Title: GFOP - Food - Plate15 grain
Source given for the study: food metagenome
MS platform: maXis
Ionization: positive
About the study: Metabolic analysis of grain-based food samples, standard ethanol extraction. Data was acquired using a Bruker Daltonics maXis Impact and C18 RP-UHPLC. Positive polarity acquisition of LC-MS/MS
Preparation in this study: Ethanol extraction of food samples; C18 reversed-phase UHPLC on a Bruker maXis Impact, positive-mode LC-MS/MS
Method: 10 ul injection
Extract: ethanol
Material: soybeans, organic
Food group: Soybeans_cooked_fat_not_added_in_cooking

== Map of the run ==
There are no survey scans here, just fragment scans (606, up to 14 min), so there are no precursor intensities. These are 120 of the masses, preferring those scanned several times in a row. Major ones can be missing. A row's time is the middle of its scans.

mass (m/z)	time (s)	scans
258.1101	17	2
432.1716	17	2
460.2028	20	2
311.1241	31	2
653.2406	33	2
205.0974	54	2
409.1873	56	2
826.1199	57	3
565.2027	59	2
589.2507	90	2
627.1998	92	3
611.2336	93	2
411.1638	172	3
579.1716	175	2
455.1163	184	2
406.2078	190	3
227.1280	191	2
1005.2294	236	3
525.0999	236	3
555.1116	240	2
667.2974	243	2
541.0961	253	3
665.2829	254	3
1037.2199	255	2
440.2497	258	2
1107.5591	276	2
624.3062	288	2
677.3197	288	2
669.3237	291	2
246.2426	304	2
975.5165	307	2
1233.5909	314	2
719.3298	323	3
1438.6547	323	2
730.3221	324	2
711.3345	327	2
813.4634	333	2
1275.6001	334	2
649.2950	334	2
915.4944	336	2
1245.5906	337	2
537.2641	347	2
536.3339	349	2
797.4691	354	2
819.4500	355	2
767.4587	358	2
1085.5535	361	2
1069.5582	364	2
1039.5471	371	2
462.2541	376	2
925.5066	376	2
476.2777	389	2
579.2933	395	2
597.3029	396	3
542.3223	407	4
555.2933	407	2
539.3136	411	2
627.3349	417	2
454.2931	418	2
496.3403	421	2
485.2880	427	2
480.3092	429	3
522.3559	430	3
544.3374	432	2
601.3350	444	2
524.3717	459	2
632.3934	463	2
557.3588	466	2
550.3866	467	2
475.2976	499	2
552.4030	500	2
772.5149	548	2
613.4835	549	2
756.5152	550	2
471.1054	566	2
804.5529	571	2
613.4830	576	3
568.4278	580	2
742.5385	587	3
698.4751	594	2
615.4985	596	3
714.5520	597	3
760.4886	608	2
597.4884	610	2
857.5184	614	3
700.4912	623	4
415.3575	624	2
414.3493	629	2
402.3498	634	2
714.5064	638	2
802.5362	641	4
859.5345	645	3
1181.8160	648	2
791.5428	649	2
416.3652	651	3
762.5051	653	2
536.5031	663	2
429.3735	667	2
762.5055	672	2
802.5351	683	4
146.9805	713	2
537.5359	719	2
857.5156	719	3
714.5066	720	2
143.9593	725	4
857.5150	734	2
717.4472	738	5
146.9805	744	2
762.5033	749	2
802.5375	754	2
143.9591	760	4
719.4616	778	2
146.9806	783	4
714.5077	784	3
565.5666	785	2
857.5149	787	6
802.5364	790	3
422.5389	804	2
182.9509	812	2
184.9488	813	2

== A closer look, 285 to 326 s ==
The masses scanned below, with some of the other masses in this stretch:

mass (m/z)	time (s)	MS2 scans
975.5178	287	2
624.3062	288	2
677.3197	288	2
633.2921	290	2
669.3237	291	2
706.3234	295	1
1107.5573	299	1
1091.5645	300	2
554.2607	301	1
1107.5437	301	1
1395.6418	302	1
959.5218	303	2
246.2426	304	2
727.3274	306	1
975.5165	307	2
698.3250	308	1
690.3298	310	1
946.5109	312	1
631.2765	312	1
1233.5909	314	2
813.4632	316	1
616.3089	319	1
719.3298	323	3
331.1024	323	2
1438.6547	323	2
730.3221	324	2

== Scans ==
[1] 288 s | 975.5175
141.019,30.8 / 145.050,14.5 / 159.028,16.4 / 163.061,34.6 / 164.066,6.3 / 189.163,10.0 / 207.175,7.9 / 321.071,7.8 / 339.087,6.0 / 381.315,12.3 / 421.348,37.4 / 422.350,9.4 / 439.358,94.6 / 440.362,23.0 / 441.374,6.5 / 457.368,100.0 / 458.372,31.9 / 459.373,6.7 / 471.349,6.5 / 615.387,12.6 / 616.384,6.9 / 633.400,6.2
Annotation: C48H79O20+; most likely C48H78O20 as [M+H]+. No structure assigned. Confidence 0.93.
Peaks: 141.019 C6H5O4+ | 145.050 C6H9O4+ | 163.061 C6H11O5+ | 189.163 C14H21+ | 207.175 C14H23O+ | 339.087 C19H15O6+ | 381.315 C27H41O+ | 421.348 C30H45O+ | 439.358 C30H47O2+ | 441.374 C30H49O2+ | 457.368 C30H49O3+ | 471.349 C30H47O4+ | 633.400 C36H57O9+

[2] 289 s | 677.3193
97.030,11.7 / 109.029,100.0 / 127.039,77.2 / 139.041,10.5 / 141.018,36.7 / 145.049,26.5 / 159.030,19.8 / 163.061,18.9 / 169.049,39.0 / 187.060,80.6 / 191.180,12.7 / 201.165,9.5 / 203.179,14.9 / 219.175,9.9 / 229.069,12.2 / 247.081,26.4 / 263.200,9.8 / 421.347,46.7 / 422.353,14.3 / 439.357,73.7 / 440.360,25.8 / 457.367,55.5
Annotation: Fragments with one fitting formula: 163.061 C6H11O5+, 127.039 C6H7O3+, 109.029 C6H5O2+. Possible markers: 163.061 (hexose oxonium). No confident formula. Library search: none.

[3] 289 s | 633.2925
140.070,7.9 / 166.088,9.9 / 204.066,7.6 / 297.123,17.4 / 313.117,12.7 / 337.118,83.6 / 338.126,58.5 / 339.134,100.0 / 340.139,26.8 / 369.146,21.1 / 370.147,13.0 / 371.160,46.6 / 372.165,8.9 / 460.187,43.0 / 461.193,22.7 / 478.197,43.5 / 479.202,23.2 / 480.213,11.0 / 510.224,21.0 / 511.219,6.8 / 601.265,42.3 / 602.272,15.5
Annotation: [M+H]+ of C34H40N4O8; best candidate, uncertain: C=CC1=C(C)C(Cc2[nH]c(C3c4[nH]c(CC5NC(=O)C(C)=C5CCO)c(C)c4C(=O)C3C(=O)OC)c(CCC(=O)O)c2C)NC1=O. Confidence 0.66.
Chance of each structure for C34H40N4O8 [M+H]+: C=CC1=C(C)C(Cc2[nH]c(C3c4[nH]c(CC5NC(=O)C(C)=C5CCO)c(C)c4C(=O)C3C(=O)OC)c(CCC(=O)O)c2C)NC1=O, p=66% | none of these, p=34%
Peaks: 140.070 C7H10NO2+ | 166.088 C9H12NO2+ | 204.066 C11H10NO3+ | 313.117 C14H19NO7+• | 337.118 C19H17N2O4+ | 338.126 C16H20NO7+ | 339.134 C19H19N2O4+ | 369.146 C20H21N2O5+ | 371.160 C20H23N2O5+ | 460.187 C26H26N3O5+ | 461.193 C23H29N2O8+ | 480.213 C26H30N3O6+ | 510.224 C27H32N3O7+ | 511.219 C26H31N4O7+

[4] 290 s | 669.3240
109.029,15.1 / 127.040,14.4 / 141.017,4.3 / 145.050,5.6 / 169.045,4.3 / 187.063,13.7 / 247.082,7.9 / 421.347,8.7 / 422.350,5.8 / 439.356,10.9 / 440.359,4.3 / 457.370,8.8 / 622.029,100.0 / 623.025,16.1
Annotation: Fragments with one fitting formula: 127.040 C6H7O3+, 109.029 C6H5O2+. No confident formula. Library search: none.

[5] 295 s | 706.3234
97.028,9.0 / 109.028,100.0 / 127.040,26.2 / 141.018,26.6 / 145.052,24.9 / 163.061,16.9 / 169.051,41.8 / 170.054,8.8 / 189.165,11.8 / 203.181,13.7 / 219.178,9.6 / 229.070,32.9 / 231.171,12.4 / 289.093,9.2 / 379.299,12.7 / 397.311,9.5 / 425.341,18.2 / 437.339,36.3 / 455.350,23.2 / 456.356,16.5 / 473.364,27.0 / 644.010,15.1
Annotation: Fragments with one fitting formula: 163.061 C6H11O5+, 145.052 C7H5N4+, 127.040 C6H7O3+, 109.028 C6H5O2+, 97.028 C5H5O2+. Possible markers: 163.061 (hexose oxonium). No confident formula. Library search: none.

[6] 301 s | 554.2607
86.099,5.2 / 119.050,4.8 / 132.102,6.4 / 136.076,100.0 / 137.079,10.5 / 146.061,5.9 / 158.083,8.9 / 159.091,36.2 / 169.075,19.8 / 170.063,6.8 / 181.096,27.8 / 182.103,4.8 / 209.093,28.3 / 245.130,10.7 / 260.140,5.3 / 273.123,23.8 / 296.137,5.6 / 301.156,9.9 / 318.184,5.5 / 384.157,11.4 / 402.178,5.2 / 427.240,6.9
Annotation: Fragments with one fitting formula: 136.076 C8H10NO+, 132.102 C6H14NO2+. Possible markers: 136.076 (tyrosine immonium). No confident formula. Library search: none.

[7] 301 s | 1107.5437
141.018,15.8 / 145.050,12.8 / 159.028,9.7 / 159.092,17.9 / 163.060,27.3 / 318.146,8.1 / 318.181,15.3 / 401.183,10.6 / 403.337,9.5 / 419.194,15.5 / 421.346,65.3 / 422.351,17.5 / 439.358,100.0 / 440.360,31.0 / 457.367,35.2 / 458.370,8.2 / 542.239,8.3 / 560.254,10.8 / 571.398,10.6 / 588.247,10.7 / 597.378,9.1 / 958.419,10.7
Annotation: Fragments with one fitting formula: 159.092 C10H11N2+, 145.050 C6H9O4+. Possible markers: 159.092 (tryptophan immonium). No confident formula. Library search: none.

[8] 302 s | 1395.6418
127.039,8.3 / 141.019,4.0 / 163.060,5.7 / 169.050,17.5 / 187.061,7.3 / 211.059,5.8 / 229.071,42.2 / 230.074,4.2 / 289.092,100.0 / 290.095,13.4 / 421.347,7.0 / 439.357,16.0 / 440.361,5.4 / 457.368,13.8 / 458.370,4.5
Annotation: Fragments with one fitting formula: 163.060 C6H11O5+, 127.039 C6H7O3+. No confident formula. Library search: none.

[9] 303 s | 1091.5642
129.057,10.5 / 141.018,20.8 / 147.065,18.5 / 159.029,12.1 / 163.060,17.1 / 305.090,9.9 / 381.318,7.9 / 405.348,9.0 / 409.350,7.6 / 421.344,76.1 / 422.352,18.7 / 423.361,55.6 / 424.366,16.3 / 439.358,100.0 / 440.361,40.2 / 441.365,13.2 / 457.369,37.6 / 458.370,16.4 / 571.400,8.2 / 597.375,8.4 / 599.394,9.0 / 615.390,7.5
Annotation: C53H87O23+; most likely C53H86O23 as [M+H]+. No structure assigned.

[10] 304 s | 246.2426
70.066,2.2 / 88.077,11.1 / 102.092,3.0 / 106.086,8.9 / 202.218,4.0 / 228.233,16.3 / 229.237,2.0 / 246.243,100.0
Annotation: Ion formula C14H32NO2+; adduct and structure open. Confidence 1.00. Class: Fatty Acyls.
Peaks: 228.233 C14H30NO+ | 246.243 precursor

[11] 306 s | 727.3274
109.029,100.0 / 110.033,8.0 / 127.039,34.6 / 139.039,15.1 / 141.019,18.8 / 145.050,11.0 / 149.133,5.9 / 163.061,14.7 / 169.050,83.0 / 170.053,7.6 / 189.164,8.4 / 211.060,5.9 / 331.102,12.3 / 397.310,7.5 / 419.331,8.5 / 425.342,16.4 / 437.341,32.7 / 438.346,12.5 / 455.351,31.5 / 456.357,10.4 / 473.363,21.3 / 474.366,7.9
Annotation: Fragments with one fitting formula: 163.061 C6H11O5+, 149.133 C11H17+, 145.050 C6H9O4+, 141.019 C6H5O4+, 139.039 C7H7O3+, 127.039 C6H7O3+, 109.029 C6H5O2+. No confident formula. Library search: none.

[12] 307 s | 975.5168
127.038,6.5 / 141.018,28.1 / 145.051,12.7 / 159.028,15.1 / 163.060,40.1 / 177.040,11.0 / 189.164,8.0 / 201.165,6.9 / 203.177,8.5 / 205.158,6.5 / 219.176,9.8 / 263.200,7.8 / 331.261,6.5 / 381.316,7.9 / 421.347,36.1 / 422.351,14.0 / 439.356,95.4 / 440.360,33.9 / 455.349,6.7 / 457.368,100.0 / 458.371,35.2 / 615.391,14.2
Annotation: C48H79O20+; most likely C48H78O20 as [M+H]+. No structure assigned. Confidence 0.95.
Peaks: 141.018 C6H5O4+ | 163.060 C6H11O5+ | 177.040 C6H9O6+ | 189.164 C14H21+ | 201.165 C15H21+ | 381.316 C27H41O+ | 421.347 C30H45O+ | 457.368 C30H49O3+ | 615.391 C36H55O8+

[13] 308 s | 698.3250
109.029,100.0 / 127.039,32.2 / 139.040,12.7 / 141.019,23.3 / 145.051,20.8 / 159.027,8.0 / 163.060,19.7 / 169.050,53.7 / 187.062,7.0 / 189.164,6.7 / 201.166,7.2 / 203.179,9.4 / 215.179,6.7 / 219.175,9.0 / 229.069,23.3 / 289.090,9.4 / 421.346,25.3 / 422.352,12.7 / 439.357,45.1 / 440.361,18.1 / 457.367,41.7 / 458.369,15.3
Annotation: Fragments with one fitting formula: 141.019 C6H5O4+, 139.040 C7H7O3+, 127.039 C6H7O3+, 109.029 C6H5O2+. No confident formula. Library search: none.

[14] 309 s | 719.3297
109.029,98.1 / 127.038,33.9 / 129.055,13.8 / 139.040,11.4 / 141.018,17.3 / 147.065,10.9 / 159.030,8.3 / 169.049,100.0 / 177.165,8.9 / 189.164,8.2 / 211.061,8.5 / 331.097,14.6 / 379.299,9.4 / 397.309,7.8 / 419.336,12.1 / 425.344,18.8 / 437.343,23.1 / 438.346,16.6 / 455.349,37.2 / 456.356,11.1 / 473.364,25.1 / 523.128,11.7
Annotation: Fragments with one fitting formula: 139.040 C7H7O3+, 129.055 C6H9O3+, 109.029 C6H5O2+. No confident formula. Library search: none.

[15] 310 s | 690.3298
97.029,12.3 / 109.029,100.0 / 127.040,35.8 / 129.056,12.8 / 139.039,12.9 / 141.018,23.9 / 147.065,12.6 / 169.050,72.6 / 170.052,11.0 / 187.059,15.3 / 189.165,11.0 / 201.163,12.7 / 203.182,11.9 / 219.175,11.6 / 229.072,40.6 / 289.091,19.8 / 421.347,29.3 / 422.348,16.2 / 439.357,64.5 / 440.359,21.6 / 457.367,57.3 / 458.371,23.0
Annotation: Tentative composition C40H44N5O6+. This ion alone may not settle the call. Confidence 0.59.
Peaks: 97.029 C5H5O2+ | 109.029 C6H5O2+ | 127.040 C6H7O3+ | 129.056 C6H9O3+ | 139.039 C7H7O3+ | 141.018 C6H5O4+ | 147.065 C6H11O4+ | 169.050 C8H9O4+ | 187.059 C6H9N3O4+• | 189.165 C14H21+ | 219.175 C15H23O+ | 229.072 C10H13O6+

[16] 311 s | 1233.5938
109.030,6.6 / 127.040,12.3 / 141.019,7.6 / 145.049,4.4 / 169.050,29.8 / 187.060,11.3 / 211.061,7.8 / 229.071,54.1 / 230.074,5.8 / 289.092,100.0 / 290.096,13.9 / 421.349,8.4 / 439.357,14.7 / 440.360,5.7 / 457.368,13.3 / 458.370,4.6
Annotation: Ion formula C59H93O27+; adduct and structure open. Confidence 0.97. Class: Organooxygen compounds.
Peaks: 127.040 C6H7O3+ | 141.019 C6H5O4+ | 145.049 C6H9O4+ | 169.050 C8H9O4+ | 187.060 C8H11O5+ | 211.061 C10H11O5+ | 229.071 C10H13O6+ | 289.092 C12H17O8+ | 421.349 C30H45O+ | 439.357 C30H47O2+ | 457.368 C30H49O3+

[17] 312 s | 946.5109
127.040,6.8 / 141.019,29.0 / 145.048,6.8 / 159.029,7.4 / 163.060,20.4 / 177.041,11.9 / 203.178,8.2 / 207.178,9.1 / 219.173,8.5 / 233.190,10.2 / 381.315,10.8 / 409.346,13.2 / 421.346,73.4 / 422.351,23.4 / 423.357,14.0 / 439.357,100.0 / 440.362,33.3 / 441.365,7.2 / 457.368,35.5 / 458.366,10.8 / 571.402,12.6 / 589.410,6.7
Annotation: Fragments with one fitting formula: 163.060 C6H11O5+, 159.029 C6H7O5+, 141.019 C6H5O4+. Possible markers: 163.060 (hexose oxonium). No confident formula. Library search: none.

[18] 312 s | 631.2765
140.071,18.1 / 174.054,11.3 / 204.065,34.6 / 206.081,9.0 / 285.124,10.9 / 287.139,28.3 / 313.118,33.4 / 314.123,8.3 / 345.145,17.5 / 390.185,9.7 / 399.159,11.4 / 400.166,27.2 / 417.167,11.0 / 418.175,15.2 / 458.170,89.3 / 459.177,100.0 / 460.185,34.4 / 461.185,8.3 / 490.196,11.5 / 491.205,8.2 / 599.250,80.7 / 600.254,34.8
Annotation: [M+H]+ of C34H38N4O8; best candidate, uncertain: C=CC1=C(C)C(=Cc2[nH]c(C3c4[nH]c(CC5NC(=O)C(C)=C5CCO)c(C)c4C(=O)C3C(=O)OC)c(CCC(=O)O)c2C)NC1=O. Confidence 0.67. Class: Tetrapyrroles and derivatives.
Chance of each structure for C34H38N4O8 [M+H]+: C=CC1=C(C)C(=Cc2[nH]c(C3c4[nH]c(CC5NC(=O)C(C)=C5CCO)c(C)c4C(=O)C3C(=O)OC)c(CCC(=O)O)c2C)NC1=O, p=67% | C=CC1=C(C)C(c2[nH]c(C3c4[nH]c(Cc5[nH]c(C=O)c(C)c5CCO)c(C)c4C(=O)C3C(=O)OC)c(CCC(=O)O)c2C)NC1=O, p=4% | none of these, p=29%
Peaks: 140.071 C7H10NO2+ | 174.054 C8H6N4O+• | 204.065 C11H10NO3+ | 285.124 C16H17N2O3+ | 287.139 C16H19N2O3+ | 313.118 C14H19NO7+• | 345.145 C18H21N2O5+ | 400.166 C24H22N3O3+ | 417.167 C21H25N2O7+ | 418.175 C21H26N2O7+• | 458.170 C23H26N2O8+• | 459.177 C23H27N2O8+ | 460.185 C23H28N2O8+• | 599.250 C33H35N4O7+

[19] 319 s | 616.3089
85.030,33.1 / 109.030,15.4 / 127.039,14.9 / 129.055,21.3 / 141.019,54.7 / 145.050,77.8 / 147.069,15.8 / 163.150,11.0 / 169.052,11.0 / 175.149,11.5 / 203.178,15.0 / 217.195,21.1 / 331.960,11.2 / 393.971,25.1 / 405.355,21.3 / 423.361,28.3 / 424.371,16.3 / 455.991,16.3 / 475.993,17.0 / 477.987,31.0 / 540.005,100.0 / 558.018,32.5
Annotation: Fragments with one fitting formula: 141.019 C6H5O4+, 129.055 C6H9O3+, 127.039 C6H7O3+. No confident formula. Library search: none.

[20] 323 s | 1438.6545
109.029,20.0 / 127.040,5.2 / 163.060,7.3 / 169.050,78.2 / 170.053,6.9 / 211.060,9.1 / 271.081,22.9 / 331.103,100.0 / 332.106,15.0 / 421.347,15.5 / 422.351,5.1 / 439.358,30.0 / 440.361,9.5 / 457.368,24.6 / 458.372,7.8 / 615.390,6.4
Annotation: Fragments with one fitting formula: 127.040 C6H7O3+, 109.029 C6H5O2+. No confident formula. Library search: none.

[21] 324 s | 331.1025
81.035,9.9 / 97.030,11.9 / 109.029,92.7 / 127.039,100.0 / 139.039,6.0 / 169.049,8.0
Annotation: Ion formula C14H19O9+; adduct and structure open. Confidence 1.00. Class: Carboxylic acids and derivatives.
Chance of each structure for C14H20O10 [M+H-H2O]+: CC(=O)OCC1OC(O)C(OC(C)=O)C(OC(C)=O)C1OC(C)=O, p=18% | none of these, p=82%
Peaks: 97.030 C5H5O2+ | 109.029 C6H5O2+ | 127.039 C6H7O3+ | 139.039 C7H7O3+ | 169.049 C8H9O4+

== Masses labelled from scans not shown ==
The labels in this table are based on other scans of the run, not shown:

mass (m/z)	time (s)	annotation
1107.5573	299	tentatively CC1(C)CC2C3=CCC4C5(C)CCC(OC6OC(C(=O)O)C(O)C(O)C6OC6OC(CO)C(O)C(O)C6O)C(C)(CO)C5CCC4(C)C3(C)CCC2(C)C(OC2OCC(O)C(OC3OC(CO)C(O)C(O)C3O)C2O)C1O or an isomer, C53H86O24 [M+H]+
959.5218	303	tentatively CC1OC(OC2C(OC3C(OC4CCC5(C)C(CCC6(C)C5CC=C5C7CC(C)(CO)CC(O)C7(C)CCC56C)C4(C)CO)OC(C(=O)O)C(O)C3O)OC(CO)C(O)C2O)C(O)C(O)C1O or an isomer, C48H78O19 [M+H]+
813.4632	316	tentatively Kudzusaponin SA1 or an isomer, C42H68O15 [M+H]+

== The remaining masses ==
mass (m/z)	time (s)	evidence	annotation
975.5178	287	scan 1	probably C48H78O20 [M+H]+
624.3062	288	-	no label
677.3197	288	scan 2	no label
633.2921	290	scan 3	tentatively C=CC1=C(C)C(Cc2[nH]c(C3c4[nH]c(CC5NC(=O)C(C)=C5CCO)c(C)c4C(=O)C3C(=O)OC)c(CCC(=O)O)c2C)NC1=O, C34H40N4O8 [M+H]+
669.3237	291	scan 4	no label
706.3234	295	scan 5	no label
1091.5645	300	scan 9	probably C53H86O23 [M+H]+
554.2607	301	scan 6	no label
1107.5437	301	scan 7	no label
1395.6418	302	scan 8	no label
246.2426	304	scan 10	C14H32NO2+
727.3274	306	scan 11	no label
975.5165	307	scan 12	probably C48H78O20 [M+H]+
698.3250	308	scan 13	no label
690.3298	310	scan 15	tentatively C40H44N5O6+
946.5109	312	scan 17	no label
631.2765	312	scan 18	tentatively C=CC1=C(C)C(=Cc2[nH]c(C3c4[nH]c(CC5NC(=O)C(C)=C5CCO)c(C)c4C(=O)C3C(=O)OC)c(CCC(=O)O)c2C)NC1=O, C34H38N4O8 [M+H]+
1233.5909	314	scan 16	C59H93O27+
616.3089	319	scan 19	no label
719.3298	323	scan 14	no label
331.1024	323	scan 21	C14H19O9+
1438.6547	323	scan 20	no label
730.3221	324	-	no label